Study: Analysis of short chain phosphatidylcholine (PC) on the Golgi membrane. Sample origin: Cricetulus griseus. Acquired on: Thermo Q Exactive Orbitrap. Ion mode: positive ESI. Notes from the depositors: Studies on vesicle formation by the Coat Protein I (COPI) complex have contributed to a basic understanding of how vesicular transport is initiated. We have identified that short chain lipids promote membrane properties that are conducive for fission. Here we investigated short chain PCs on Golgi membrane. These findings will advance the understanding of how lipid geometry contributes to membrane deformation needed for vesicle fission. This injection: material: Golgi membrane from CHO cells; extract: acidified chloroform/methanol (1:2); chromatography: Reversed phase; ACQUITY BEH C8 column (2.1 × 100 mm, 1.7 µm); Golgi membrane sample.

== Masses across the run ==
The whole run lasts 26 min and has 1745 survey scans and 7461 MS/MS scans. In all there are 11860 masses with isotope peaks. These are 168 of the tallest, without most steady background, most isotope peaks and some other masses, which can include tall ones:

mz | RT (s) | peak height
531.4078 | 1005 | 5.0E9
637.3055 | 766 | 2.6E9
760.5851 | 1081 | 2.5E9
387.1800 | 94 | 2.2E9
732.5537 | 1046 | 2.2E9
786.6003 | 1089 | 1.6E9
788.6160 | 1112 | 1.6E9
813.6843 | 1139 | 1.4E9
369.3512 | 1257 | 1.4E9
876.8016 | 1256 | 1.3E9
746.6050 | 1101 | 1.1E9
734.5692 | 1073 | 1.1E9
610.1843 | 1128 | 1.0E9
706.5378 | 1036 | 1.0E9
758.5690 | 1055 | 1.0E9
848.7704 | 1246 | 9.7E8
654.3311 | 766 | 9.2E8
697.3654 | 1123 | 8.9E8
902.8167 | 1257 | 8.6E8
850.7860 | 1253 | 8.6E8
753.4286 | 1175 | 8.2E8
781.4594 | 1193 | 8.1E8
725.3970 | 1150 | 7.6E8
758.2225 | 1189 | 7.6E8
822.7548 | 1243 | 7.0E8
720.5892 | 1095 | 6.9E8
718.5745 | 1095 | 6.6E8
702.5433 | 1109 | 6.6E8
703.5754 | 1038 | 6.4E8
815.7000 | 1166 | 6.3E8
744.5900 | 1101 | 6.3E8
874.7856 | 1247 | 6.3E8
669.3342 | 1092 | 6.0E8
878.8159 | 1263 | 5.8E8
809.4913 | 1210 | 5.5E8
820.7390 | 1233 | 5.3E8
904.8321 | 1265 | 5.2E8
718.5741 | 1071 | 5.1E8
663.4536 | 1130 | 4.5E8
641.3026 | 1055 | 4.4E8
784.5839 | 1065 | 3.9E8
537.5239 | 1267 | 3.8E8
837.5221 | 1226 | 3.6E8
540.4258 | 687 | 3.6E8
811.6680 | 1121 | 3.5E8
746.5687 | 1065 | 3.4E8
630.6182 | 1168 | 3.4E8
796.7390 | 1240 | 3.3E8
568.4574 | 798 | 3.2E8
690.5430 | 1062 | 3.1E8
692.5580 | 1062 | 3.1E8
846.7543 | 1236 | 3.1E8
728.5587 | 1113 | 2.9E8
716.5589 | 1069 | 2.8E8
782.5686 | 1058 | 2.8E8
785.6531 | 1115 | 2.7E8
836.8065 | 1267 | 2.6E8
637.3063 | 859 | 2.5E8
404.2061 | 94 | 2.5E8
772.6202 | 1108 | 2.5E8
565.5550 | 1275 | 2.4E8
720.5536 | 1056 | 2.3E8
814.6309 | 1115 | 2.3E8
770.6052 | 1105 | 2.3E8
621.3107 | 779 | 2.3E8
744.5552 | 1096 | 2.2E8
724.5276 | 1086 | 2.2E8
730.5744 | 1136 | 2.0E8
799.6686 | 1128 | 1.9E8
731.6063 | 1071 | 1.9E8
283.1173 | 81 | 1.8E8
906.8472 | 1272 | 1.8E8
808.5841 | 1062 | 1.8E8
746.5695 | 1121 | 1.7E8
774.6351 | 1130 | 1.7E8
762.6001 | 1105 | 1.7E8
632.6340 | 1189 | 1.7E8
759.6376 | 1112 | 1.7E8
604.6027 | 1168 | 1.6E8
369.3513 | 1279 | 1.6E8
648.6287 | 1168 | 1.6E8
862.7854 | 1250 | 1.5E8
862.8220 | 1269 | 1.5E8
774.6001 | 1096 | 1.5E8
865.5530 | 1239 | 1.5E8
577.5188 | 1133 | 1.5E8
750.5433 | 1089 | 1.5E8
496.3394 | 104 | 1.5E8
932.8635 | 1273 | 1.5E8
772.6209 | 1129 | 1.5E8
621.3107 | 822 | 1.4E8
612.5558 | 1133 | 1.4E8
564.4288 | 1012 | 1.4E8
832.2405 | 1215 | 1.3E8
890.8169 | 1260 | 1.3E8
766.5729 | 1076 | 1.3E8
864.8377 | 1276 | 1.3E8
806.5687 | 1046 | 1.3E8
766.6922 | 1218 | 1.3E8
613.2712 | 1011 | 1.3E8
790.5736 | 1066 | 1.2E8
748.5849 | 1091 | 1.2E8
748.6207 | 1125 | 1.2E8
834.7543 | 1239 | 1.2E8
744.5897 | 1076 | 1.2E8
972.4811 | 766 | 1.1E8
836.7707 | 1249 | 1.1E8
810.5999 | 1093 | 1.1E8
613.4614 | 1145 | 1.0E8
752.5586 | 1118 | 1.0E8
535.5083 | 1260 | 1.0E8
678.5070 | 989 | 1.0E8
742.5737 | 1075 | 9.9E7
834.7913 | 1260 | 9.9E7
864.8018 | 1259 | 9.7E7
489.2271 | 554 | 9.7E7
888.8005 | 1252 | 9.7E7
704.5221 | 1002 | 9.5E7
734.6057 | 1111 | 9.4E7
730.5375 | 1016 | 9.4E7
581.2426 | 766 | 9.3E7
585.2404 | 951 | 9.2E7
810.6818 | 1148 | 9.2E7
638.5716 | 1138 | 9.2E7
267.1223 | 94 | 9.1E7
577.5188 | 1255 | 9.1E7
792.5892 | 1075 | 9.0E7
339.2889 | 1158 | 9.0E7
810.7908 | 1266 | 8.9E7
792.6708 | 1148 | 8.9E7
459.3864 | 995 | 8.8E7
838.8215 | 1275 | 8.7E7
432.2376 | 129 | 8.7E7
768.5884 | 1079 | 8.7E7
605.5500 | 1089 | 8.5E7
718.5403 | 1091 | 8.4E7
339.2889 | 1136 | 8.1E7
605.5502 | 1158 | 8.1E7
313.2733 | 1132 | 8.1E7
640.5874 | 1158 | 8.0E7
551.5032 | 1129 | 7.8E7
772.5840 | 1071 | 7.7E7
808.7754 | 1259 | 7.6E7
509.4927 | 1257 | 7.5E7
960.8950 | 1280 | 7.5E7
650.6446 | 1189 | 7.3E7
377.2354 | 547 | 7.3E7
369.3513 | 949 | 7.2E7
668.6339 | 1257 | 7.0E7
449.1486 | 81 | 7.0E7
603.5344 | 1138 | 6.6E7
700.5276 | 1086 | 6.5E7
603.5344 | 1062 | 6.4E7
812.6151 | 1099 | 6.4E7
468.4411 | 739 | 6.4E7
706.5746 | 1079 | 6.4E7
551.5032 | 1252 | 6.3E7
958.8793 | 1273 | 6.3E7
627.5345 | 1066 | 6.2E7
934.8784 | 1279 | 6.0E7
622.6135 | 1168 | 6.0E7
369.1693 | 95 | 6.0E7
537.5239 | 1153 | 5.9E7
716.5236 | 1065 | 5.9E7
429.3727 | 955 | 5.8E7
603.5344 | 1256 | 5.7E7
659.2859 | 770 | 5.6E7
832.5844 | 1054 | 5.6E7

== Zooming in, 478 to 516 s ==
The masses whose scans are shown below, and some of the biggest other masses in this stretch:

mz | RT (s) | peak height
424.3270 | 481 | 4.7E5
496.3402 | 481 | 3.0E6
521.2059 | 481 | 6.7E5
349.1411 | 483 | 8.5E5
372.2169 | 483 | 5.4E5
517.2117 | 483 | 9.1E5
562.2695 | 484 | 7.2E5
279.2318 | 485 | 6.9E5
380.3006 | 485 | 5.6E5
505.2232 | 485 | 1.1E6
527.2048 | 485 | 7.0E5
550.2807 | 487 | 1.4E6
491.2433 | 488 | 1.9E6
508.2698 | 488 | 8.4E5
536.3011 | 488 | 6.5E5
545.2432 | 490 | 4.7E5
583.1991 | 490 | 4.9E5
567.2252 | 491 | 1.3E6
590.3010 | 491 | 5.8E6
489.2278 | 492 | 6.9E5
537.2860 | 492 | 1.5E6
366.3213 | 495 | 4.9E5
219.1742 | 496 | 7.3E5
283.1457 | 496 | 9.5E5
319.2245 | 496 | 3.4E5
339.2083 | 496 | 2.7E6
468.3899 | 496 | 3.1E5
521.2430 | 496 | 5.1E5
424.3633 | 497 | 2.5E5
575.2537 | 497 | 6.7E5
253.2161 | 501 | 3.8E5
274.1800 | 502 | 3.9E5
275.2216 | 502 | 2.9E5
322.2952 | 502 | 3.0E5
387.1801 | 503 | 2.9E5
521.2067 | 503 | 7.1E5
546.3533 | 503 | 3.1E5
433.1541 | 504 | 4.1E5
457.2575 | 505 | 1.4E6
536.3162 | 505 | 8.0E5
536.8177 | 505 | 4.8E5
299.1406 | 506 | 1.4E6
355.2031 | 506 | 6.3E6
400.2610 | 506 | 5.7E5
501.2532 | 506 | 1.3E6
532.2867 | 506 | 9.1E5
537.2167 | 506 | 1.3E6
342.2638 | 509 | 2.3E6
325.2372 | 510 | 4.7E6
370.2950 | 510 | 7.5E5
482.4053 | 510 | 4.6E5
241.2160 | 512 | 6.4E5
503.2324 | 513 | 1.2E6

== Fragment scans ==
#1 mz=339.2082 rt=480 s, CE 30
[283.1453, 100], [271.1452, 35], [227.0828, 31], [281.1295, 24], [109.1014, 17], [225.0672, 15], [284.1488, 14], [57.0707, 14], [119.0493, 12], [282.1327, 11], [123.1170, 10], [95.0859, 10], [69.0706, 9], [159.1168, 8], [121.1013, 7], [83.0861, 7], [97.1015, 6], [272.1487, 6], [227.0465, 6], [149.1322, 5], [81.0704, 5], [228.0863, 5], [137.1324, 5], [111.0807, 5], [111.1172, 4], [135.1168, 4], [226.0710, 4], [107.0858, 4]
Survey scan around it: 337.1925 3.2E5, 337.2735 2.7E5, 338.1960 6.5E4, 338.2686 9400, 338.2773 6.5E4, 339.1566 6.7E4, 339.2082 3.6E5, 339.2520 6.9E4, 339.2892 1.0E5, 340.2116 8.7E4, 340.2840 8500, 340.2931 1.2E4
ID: Losses from the precursor: C4H8 to 283.1453, C5H8 to 271.1452. Small ions: 159.1168 C12H15+, 149.1322 C11H17+, 121.1013 C9H13+, 109.1014 C8H13+, 97.1015 C7H13+, 95.0859 C7H11+, 83.0861 C6H11+, 81.0704 C6H9+, 69.0706 C5H9+.

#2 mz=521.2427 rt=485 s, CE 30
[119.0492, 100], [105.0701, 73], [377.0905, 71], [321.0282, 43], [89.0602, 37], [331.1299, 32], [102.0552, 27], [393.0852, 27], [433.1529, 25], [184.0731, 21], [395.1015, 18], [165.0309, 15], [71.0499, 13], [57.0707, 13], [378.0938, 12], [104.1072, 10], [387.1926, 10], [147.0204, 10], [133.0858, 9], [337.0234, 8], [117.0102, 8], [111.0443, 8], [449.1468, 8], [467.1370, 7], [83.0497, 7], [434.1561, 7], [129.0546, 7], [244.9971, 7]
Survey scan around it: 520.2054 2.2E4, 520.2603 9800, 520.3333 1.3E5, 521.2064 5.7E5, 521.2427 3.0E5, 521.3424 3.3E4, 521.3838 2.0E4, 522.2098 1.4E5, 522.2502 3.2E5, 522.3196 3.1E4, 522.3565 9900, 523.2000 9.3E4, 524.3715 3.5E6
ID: Small ions: 133.0858 C6H13O3+, 129.0546 C6H9O3+, 111.0443 C6H7O2+, 105.0701 C8H9+, 104.1072 C5H14NO+, 102.0552 C4H8NO2+, 89.0602 C4H9O2+, 83.0497 C5H7O+, 71.0499 C4H7O+. Often a marker: 89.0602 (polyethylene glycol unit); isomers are possible. The spectrum may be mixed.

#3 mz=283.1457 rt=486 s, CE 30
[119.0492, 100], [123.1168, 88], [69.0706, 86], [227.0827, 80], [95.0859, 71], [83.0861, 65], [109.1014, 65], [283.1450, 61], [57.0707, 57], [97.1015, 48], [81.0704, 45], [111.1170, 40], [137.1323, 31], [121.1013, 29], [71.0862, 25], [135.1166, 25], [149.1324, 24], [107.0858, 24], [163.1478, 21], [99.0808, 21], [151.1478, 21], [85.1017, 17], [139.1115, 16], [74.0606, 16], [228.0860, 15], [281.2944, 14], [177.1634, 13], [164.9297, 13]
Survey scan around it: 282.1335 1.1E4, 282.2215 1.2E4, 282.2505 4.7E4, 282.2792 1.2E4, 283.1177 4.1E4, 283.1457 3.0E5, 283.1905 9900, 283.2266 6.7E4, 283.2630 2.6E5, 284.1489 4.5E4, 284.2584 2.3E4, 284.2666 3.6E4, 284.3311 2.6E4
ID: Losses from the precursor: C4H8 to 227.0827. Small ions: 151.1478 C11H19+, 149.1324 C11H17+, 137.1323 C10H17+, 135.1166 C10H15+, 121.1013 C9H13+, 111.1170 C8H15+, 109.1014 C8H13+, 107.0858 C8H11+, 99.0808 C6H11O+, 97.1015 C7H13+, 95.0859 C7H11+, 85.1017 C6H13+, 83.0861 C6H11+, 81.0704 C6H9+, 74.0606 C3H8NO+, 71.0862 C5H11+, 69.0706 C5H9+. The spectrum may be mixed.

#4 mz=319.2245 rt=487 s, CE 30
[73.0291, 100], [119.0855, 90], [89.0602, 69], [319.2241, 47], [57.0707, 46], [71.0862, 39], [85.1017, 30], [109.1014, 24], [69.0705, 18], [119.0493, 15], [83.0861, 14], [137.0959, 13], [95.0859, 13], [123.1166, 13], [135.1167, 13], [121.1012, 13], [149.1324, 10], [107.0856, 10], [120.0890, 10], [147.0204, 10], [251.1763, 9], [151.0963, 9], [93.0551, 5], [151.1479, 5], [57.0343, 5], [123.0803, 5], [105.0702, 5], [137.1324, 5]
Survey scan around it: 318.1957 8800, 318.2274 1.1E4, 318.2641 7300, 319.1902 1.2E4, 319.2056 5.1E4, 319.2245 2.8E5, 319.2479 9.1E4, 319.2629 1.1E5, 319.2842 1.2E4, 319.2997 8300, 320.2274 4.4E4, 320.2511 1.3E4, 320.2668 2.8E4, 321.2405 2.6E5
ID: Composition C18H32NaO3+; not identified further. Another ion of the same compound would help confirm this. Confidence 0.96.
Peaks:
- 57.0343 = C3H5O+
- 57.0707 = C4H9+
- 69.0705 = C5H9+
- 71.0862 = C5H11+
- 73.0291 = C3H5O2+
- 83.0861 = C6H11+
- 85.1017 = C6H13+
- 93.0551 = C3H9O3+
- 95.0859 = C7H11+
- 105.0702 = C8H9+
- 107.0856 = C8H11+
- 109.1014 = C8H13+
- 119.0493 = C8H7O+
- 119.0855 = C9H11+
- 121.1012 = C9H13+ loss of C9H19NaO3
- 123.0803 = C8H11O+ loss of C10H21NaO2
- 135.1167 = C10H15+ loss of C8H17NaO3
- 137.0959 = C9H13O+ loss of C9H19NaO2
- 137.1324 = C10H17+ loss of C8H15NaO3
- 149.1324 = C11H17+ loss of C7H15NaO3
- 151.1479 = C11H19+ loss of C7H13NaO3
- 319.2241 = C18H32NaO3+ precursor

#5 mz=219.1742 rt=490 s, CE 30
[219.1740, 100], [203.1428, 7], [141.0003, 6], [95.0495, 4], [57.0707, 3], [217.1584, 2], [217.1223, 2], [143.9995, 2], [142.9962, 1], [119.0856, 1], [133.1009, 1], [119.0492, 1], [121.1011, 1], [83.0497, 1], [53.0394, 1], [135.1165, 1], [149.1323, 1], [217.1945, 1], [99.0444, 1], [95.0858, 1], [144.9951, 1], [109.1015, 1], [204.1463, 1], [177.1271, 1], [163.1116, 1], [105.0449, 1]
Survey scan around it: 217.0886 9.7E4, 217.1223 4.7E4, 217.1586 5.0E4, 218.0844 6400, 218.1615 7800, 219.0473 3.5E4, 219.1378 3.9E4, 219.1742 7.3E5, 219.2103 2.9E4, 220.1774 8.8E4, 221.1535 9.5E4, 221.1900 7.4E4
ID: Tentative composition C15H23O+. Confidence 0.69.
Peaks:
- 53.0394 = C4H5+ loss of C11H18O
- 57.0707 = C4H9+ loss of C11H14O
- 83.0497 = C5H7O+ loss of C10H16
- 95.0495 = C6H7O+ loss of C9H16
- 95.0858 = C7H11+ loss of C8H12O
- 109.1015 = C8H13+ loss of C7H10O
- 119.0492 = C8H7O+ loss of C7H16
- 119.0856 = C9H11+ loss of C6H12O
- 121.1011 = C9H13+ loss of C6H10O
- 133.1009 = C10H13+ loss of C5H10O
- 135.1165 = C10H15+ loss of C5H8O
- 149.1323 = C11H17+ loss of C4H6O
- 163.1116 = C11H15O+ loss of C4H8
- 177.1271 = C12H17O+ loss of C3H6
- 203.1428 = C14H19O+ loss of CH4
- 219.1740 = C15H23O+ precursor

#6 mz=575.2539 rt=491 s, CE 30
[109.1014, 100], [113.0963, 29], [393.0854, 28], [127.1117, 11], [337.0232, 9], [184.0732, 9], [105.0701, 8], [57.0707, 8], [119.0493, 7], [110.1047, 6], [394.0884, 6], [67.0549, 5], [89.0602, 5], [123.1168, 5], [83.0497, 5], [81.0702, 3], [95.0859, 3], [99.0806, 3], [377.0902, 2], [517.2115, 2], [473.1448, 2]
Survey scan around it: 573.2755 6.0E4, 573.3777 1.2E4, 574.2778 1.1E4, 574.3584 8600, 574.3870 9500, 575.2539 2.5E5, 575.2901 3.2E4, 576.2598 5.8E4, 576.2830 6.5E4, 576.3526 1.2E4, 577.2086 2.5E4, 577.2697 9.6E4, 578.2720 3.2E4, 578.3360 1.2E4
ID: Small ions: 127.1117 C8H15O+, 113.0963 C7H13O+, 109.1014 C8H13+, 105.0701 C8H9+, 89.0602 C4H9O2+, 67.0549 C5H7+.

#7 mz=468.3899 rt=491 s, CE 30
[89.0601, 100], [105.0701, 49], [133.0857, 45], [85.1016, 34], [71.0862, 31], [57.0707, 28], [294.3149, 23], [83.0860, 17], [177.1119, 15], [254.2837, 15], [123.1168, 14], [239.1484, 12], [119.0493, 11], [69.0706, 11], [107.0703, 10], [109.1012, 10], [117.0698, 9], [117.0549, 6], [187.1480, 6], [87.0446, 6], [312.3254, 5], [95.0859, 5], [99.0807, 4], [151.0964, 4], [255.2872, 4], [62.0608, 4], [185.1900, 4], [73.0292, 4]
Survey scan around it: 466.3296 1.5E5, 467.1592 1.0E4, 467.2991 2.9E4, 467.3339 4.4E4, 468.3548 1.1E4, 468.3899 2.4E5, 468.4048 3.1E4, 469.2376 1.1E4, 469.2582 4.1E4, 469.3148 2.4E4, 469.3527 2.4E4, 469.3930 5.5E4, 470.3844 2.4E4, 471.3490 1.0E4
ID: Tentative composition C24H54NO7+. The call may need more than this one scan. Confidence 0.64.
Peaks:
- 57.0707 = C4H9+
- 69.0706 = C5H9+
- 71.0862 = C5H11+
- 83.0860 = C6H11+
- 85.1016 = C6H13+
- 87.0446 = C4H7O2+
- 95.0859 = C7H11+
- 99.0807 = C6H11O+
- 105.0701 = C8H9+
- 107.0703 = C4H11O3+
- 109.1012 = C8H13+
- 117.0549 = C5H9O3+
- 117.0698 = C9H9+
- 119.0493 = C8H7O+
- 151.0964 = C6H15O4+
- 187.1480 = C14H19+
- 239.1484 = C10H23O6+
- 254.2837 = C17H36N+
Possible structures for C24H50O7 [M+NH4]+ (probability):
- Hexaethylene glycol monododecyl ether, CCCCCCCCCCCCOCCOCCOCCOCCOCCOCCO: 28%
- none of these: 72%

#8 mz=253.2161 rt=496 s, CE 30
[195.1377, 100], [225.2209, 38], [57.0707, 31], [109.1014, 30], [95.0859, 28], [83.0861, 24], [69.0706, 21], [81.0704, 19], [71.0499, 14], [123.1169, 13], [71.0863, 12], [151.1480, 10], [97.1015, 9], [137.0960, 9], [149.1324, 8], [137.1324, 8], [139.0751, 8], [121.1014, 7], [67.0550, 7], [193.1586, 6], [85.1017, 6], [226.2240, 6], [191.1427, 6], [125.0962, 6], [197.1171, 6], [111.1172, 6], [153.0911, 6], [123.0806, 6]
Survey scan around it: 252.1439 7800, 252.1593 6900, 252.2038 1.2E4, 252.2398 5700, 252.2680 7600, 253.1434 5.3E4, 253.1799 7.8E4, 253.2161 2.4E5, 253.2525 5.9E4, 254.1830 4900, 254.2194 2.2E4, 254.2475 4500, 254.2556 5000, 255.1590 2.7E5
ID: Composition C16H29O2+; not identified further. Confidence 0.99.
Peaks:
- 57.0707 = C4H9+ loss of C12H20O2
- 67.0550 = C5H7+ loss of C11H22O2
- 69.0706 = C5H9+ loss of C11H20O2
- 71.0499 = C4H7O+ loss of C12H22O
- 71.0863 = C5H11+ loss of C11H18O2
- 81.0704 = C6H9+ loss of C10H20O2
- 83.0861 = C6H11+ loss of C10H18O2
- 85.1017 = C6H13+ loss of C10H16O2
- 95.0859 = C7H11+ loss of C9H18O2
- 97.1015 = C7H13+ loss of C9H16O2
- 109.1014 = C8H13+ loss of C8H16O2
- 111.1172 = C8H15+ loss of C8H14O2
- 121.1014 = C9H13+ loss of C7H16O2
- 123.0806 = C8H11O+ loss of C8H18O
- 125.0962 = C8H13O+ loss of C8H16O
- 137.0960 = C9H13O+ loss of C7H16O
- 137.1324 = C10H17+ loss of C6H12O2
- 139.0751 = C8H11O2+ loss of C8H18
- 149.1324 = C11H17+ loss of C5H12O2
- 151.1480 = C11H19+ loss of C5H10O2
- 153.0911 = C9H13O2+ loss of C7H16
- 191.1427 = C13H19O+
- 193.1586 = C13H21O+ loss of C3H8O
- 195.1377 = C12H19O2+ loss of C4H10
- 225.2209 = C15H29O+ loss of CO

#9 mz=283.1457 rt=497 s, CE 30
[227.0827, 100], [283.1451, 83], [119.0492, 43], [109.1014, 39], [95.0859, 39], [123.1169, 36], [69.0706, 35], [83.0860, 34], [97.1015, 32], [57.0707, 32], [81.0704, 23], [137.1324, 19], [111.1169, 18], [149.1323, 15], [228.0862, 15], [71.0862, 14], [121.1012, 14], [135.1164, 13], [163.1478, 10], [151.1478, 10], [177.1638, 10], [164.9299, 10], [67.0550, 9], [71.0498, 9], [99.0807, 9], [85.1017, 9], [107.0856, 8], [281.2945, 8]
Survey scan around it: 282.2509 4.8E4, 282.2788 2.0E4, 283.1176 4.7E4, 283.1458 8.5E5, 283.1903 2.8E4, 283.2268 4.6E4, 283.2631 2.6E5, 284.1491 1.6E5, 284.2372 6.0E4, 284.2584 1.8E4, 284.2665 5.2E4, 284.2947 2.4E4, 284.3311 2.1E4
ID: Ranked ion formulas (unconfirmed): C15H24O3P+ 0.14. Losses from the precursor: C4H8 to 227.0827. Small ions: 163.1478 C12H19+, 151.1478 C11H19+, 149.1323 C11H17+, 137.1324 C10H17+, 121.1012 C9H13+, 111.1169 C8H15+, 109.1014 C8H13+, 107.0856 C8H11+, 99.0807 C6H11O+, 97.1015 C7H13+, 95.0859 C7H11+, 85.1017 C6H13+, 83.0860 C6H11+, 81.0704 C6H9+, 71.0862 C5H11+, 71.0498 C4H7O+, 69.0706 C5H9+, 67.0550 C5H7+.

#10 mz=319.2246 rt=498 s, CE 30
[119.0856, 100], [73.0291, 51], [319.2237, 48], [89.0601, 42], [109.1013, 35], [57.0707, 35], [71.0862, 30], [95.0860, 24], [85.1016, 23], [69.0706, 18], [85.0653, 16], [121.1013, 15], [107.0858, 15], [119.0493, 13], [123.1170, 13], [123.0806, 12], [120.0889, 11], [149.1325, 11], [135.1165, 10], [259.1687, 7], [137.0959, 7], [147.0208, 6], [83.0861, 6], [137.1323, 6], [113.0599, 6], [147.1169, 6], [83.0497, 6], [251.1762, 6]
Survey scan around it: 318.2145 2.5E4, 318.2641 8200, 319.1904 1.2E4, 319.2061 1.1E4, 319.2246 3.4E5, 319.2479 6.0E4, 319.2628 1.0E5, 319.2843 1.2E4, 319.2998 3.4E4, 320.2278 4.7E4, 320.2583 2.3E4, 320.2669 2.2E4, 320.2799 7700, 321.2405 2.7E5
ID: Composition C18H32NaO3+; not identified further. Another ion of the same compound would help confirm this. Confidence 0.96.
Peaks:
- 57.0707 = C4H9+
- 69.0706 = C5H9+
- 71.0862 = C5H11+
- 73.0291 = C3H5O2+
- 83.0497 = C5H7O+
- 83.0861 = C6H11+
- 85.0653 = C5H9O+
- 85.1016 = C6H13+
- 95.0860 = C7H11+
- 107.0858 = C8H11+
- 109.1013 = C8H13+
- 113.0599 = C6H9O2+
- 119.0493 = C8H7O+
- 119.0856 = C9H11+
- 121.1013 = C9H13+ loss of C9H19NaO3
- 123.0806 = C8H11O+ loss of C10H21NaO2
- 135.1165 = C10H15+ loss of C8H17NaO3
- 137.0959 = C9H13O+ loss of C9H19NaO2
- 137.1323 = C10H17+ loss of C8H15NaO3
- 147.1169 = C11H15+
- 149.1325 = C11H17+ loss of C7H15NaO3
- 319.2237 = C18H32NaO3+ precursor

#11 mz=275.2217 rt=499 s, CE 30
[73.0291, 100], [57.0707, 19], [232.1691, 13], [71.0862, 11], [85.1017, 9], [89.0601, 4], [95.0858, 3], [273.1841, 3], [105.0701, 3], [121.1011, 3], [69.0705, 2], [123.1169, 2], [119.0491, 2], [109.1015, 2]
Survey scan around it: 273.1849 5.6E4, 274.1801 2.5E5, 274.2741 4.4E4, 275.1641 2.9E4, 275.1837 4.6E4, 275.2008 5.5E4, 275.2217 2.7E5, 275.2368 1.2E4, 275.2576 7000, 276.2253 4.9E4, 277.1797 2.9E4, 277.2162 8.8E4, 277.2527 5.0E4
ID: Ion C15H31O4+, likely [M+H]+ of C15H30O4; structure open. Confidence 0.97.
Peaks:
- 57.0707 = C4H9+
- 71.0862 = C5H11+
- 73.0291 = C3H5O2+
- 85.1017 = C6H13+ loss of C9H18O4

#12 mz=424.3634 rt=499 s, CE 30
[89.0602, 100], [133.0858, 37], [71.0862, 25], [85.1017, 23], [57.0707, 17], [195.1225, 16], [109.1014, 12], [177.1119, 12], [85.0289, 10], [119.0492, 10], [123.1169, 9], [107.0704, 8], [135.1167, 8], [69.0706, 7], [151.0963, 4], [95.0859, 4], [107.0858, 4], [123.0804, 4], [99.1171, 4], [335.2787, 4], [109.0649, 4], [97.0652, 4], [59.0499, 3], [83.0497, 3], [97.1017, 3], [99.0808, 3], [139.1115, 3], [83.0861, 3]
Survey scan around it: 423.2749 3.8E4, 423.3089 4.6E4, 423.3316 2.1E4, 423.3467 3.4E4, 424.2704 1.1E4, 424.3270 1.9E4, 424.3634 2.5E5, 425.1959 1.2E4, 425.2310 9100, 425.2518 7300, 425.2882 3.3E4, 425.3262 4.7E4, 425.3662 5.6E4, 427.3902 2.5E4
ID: [M+NH4]+ of C22H46O6; probably Laureth-5, CCCCCCCCCCCCOCCOCCOCCOCCOCCO or a near isomer. Confidence 0.81. Class: Organooxygen compounds.
Peaks:
- 57.0707 = C4H9+
- 69.0706 = C5H9+
- 71.0862 = C5H11+
- 85.0289 = C4H5O2+
- 85.1017 = C6H13+
- 95.0859 = C7H11+
- 107.0704 = C4H11O3+
- 109.1014 = C8H13+
- 119.0492 = C8H7O+
- 135.1167 = C10H15+
- 151.0963 = C6H15O4+
- 195.1225 = C8H19O5+
Possible structures for C22H46O6 [M+NH4]+ (probability):
- Laureth-5, CCCCCCCCCCCCOCCOCCOCCOCCOCCO: 32%
- none of these: 68%

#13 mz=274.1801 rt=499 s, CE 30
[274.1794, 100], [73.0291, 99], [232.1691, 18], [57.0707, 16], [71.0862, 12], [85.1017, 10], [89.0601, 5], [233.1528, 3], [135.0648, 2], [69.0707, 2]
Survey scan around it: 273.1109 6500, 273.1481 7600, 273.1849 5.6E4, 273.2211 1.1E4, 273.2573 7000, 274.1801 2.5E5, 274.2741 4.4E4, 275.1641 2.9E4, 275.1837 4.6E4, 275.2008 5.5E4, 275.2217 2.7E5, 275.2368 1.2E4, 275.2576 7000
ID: Tentative composition C17H24NO2+. Confidence 0.76.
Peaks:
- 57.0707 = C4H9+
- 71.0862 = C5H11+
- 73.0291 = C3H5O2+
- 85.1017 = C6H13+ loss of C11H11NO2
- 232.1691 = C15H22NO+ loss of C2H2O
- 274.1794 = C17H24NO2+ precursor

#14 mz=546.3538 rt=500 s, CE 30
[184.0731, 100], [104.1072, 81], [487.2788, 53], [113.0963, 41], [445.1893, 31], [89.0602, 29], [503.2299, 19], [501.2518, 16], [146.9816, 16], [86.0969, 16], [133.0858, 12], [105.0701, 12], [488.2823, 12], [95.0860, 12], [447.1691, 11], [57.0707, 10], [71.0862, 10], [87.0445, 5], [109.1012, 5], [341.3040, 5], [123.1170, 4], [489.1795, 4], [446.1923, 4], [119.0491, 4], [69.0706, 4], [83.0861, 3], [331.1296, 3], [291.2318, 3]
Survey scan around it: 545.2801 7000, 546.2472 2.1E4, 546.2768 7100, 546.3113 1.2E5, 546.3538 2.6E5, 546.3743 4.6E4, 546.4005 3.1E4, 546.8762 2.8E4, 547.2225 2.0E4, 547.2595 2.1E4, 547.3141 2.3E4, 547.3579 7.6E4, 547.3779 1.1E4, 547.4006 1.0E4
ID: Tentative composition C26H54NNaO7P+. Confidence 0.89. Class: Glycerophospholipids.
Peaks:
- 57.0707 = C4H9+
- 71.0862 = C5H11+
- 86.0969 = C5H12N+
- 87.0445 = C4H7O2+
- 95.0860 = C7H11+
- 104.1072 = C5H14NO+
- 105.0701 = C8H9+
- 109.1012 = C8H13+
- 113.0963 = C7H13O+
- 119.0491 = C8H7O+
- 146.9816 = C2H5NaO4P+
- 487.2788 = C23H45NaO7P+ loss of C3H9N

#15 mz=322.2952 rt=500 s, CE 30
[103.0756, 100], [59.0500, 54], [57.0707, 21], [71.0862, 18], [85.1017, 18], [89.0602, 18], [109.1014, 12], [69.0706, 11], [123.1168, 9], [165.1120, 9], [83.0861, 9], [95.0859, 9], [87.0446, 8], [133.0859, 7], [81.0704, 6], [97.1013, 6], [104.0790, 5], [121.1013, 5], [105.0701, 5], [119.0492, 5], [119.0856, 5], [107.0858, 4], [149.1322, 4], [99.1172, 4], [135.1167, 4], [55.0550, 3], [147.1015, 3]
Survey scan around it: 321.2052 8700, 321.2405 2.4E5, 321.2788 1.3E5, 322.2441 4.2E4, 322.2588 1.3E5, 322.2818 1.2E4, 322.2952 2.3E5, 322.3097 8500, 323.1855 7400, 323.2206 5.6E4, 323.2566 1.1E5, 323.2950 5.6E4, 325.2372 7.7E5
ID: Small ions: 109.1014 C8H13+, 103.0756 C5H11O2+, 97.1013 C7H13+, 95.0859 C7H11+, 89.0602 C4H9O2+, 87.0446 C4H7O2+, 85.1017 C6H13+, 83.0861 C6H11+, 81.0704 C6H9+, 71.0862 C5H11+, 69.0706 C5H9+. Often a marker: 89.0602 (polyethylene glycol unit); isomers are possible.

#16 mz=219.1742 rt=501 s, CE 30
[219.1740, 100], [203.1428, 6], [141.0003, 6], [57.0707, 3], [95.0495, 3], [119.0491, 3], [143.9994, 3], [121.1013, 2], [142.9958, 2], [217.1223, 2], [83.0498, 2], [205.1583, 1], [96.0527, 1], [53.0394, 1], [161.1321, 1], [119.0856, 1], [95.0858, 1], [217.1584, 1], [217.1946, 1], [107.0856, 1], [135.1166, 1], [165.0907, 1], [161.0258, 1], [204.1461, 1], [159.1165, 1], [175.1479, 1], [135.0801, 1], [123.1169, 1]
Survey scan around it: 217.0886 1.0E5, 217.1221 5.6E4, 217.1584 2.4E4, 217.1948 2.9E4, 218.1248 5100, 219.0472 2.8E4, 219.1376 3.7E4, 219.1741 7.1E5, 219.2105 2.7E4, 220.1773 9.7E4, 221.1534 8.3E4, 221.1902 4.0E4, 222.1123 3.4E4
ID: Tentative composition C15H23O+. Confidence 0.69.
Peaks:
- 53.0394 = C4H5+ loss of C11H18O
- 57.0707 = C4H9+ loss of C11H14O
- 83.0498 = C5H7O+ loss of C10H16
- 95.0495 = C6H7O+ loss of C9H16
- 95.0858 = C7H11+ loss of C8H12O
- 107.0856 = C8H11+ loss of C7H12O
- 119.0491 = C8H7O+ loss of C7H16
- 119.0856 = C9H11+ loss of C6H12O
- 121.1013 = C9H13+ loss of C6H10O
- 135.0801 = C9H11O+ loss of C6H12
- 135.1166 = C10H15+ loss of C5H8O
- 159.1165 = C12H15+ loss of C3H8O
- 161.1321 = C12H17+ loss of C3H6O
- 175.1479 = C13H19+ loss of C2H4O
- 203.1428 = C14H19O+ loss of CH4
- 205.1583 = C14H21O+ loss of CH2
- 219.1740 = C15H23O+ precursor

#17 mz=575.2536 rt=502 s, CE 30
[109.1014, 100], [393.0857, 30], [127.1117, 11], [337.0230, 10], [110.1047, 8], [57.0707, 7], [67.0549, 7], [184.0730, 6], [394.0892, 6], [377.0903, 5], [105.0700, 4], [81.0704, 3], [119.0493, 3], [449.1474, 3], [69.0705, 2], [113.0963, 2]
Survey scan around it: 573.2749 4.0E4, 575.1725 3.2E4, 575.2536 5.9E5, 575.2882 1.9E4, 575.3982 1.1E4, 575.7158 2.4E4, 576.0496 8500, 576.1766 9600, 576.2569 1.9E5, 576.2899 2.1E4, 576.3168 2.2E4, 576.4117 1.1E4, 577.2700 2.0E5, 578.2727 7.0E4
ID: Small ions: 127.1117 C8H15O+, 109.1014 C8H13+, 67.0549 C5H7+.

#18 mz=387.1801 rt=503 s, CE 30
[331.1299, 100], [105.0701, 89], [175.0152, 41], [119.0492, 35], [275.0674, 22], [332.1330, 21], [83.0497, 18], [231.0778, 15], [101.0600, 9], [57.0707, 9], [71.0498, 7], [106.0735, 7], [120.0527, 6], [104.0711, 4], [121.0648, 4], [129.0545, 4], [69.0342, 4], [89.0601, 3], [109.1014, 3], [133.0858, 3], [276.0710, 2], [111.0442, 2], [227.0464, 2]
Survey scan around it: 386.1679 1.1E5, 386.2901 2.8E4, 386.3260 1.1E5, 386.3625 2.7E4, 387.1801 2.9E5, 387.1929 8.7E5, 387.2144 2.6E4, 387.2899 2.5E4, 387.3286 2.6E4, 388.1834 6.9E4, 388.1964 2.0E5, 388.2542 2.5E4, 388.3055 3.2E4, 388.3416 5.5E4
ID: Tentative composition C22H27O6+. The spectrum may be mixed.

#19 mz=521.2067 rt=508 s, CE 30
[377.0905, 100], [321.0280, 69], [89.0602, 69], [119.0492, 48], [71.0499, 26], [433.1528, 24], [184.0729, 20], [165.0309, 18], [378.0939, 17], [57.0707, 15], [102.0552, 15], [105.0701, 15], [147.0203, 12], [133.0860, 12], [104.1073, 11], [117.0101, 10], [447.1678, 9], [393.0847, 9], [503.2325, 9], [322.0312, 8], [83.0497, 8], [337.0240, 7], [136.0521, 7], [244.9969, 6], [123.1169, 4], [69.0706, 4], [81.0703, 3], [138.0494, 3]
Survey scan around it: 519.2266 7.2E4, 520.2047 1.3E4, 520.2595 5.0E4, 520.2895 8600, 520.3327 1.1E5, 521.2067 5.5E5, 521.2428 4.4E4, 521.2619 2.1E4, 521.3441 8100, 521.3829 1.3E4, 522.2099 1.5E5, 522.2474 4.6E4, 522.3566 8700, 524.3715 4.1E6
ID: Small ions: 133.0860 C6H13O3+, 105.0701 C8H9+, 104.1073 C5H14NO+, 102.0552 C4H8NO2+, 89.0602 C4H9O2+, 83.0497 C5H7O+, 71.0499 C4H7O+. Often a marker: 89.0602 (polyethylene glycol unit); isomers are possible.

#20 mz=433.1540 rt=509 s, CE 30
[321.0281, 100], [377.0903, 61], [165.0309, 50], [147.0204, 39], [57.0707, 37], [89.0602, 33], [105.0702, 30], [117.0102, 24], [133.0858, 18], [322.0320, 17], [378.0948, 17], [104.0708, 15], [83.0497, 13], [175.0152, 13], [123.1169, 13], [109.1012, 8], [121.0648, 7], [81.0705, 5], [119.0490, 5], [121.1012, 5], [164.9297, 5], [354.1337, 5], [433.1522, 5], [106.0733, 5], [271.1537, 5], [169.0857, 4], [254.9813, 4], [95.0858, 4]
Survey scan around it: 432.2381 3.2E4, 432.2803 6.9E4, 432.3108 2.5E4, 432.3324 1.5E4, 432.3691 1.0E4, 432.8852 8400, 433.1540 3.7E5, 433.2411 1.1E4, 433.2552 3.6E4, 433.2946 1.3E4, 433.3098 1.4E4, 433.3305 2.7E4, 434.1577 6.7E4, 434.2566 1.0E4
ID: Small ions: 133.0858 C6H13O3+, 121.1012 C9H13+, 121.0648 C8H9O+, 109.1012 C8H13+, 105.0702 C8H9+, 104.0708 C4H10NO2+, 89.0602 C4H9O2+, 83.0497 C5H7O+, 81.0705 C6H9+. Often a marker: 133.0858 (polyethylene glycol unit), 89.0602 (polyethylene glycol unit); isomers are possible.

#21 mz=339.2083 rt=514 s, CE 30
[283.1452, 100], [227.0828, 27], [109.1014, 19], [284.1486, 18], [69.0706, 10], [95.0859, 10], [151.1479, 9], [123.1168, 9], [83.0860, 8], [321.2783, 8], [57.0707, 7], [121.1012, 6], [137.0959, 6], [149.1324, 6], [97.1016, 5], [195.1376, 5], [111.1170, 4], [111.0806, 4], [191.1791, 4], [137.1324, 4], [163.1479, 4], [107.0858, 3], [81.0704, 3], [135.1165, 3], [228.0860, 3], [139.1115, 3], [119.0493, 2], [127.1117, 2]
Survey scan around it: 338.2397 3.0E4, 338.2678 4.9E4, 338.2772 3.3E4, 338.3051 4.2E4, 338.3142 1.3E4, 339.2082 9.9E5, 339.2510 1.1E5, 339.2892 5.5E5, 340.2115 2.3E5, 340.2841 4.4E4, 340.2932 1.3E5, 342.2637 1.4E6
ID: Tentative composition C21H27N2O2+. Confidence 0.60.
Peaks:
- 57.0707 = C4H9+
- 69.0706 = C5H9+
- 83.0860 = C6H11+
- 95.0859 = C7H11+
- 97.1016 = C7H13+
- 109.1014 = C8H13+
- 111.0806 = C7H11O+
- 111.1170 = C8H15+
- 121.1012 = C9H13+
- 137.0959 = C9H13O+
- 149.1324 = C11H17+ loss of C10H10N2O2
- 151.1479 = C11H19+ loss of C10H8N2O2
- 191.1791 = C14H23+ loss of C7H4N2O2
- 195.1376 = C12H19O2+ loss of C9H8N2
- 227.0828 = C13H11N2O2+ loss of C8H16
- 283.1452 = C17H19N2O2+ loss of C4H8

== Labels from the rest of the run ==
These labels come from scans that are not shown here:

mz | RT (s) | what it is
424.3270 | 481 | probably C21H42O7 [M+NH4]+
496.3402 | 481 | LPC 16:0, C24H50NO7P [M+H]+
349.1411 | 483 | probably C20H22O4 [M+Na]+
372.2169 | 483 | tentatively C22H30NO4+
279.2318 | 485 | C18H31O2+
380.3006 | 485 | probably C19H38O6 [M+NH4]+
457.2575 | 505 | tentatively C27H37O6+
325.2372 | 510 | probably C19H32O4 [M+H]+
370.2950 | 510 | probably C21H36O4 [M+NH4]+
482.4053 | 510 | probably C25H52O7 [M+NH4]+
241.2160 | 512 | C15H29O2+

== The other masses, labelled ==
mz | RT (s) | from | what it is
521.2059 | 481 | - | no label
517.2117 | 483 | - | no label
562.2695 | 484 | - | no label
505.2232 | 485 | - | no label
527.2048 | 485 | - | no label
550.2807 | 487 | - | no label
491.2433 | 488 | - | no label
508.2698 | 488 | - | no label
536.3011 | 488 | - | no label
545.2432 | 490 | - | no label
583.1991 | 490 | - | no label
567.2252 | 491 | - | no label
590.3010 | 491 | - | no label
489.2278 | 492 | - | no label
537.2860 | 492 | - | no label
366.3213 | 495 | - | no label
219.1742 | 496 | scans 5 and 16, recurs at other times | tentatively C15H23O+ (perhaps background, or a peak's tail)
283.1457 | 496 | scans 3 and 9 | no label
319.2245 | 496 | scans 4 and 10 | probably C18H32NaO3+
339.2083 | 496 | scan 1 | no label
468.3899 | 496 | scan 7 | tentatively C24H54NO7+
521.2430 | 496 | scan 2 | no label
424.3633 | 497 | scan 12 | likely Laureth-5 or an isomer, C22H46O6 [M+NH4]+, usually a lab contaminant
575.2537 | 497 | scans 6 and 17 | no label
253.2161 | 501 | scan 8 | C16H29O2+
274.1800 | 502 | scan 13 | tentatively C17H24NO2+
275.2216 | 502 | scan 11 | probably C15H30O4 [M+H]+
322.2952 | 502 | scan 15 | no label
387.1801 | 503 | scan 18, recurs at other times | tentatively C22H27O6+ (the spectrum may be mixed) (perhaps background, or a peak's tail)
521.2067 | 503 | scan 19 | no label
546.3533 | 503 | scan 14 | tentatively C26H54NNaO7P+
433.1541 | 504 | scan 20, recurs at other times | no label (perhaps background, or a peak's tail)
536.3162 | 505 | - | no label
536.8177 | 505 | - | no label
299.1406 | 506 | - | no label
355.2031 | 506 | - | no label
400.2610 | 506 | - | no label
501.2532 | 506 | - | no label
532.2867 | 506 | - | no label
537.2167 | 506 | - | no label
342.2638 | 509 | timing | probably [M+NH4]+ of the molecule that gives 325.2372 (C19H32O4)
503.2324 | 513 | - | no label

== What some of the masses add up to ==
- At 510 s, 2 masses probably come from one molecule, C19H32O4: 325.2372 [M+H]+ and 342.2638 [M+NH4]+.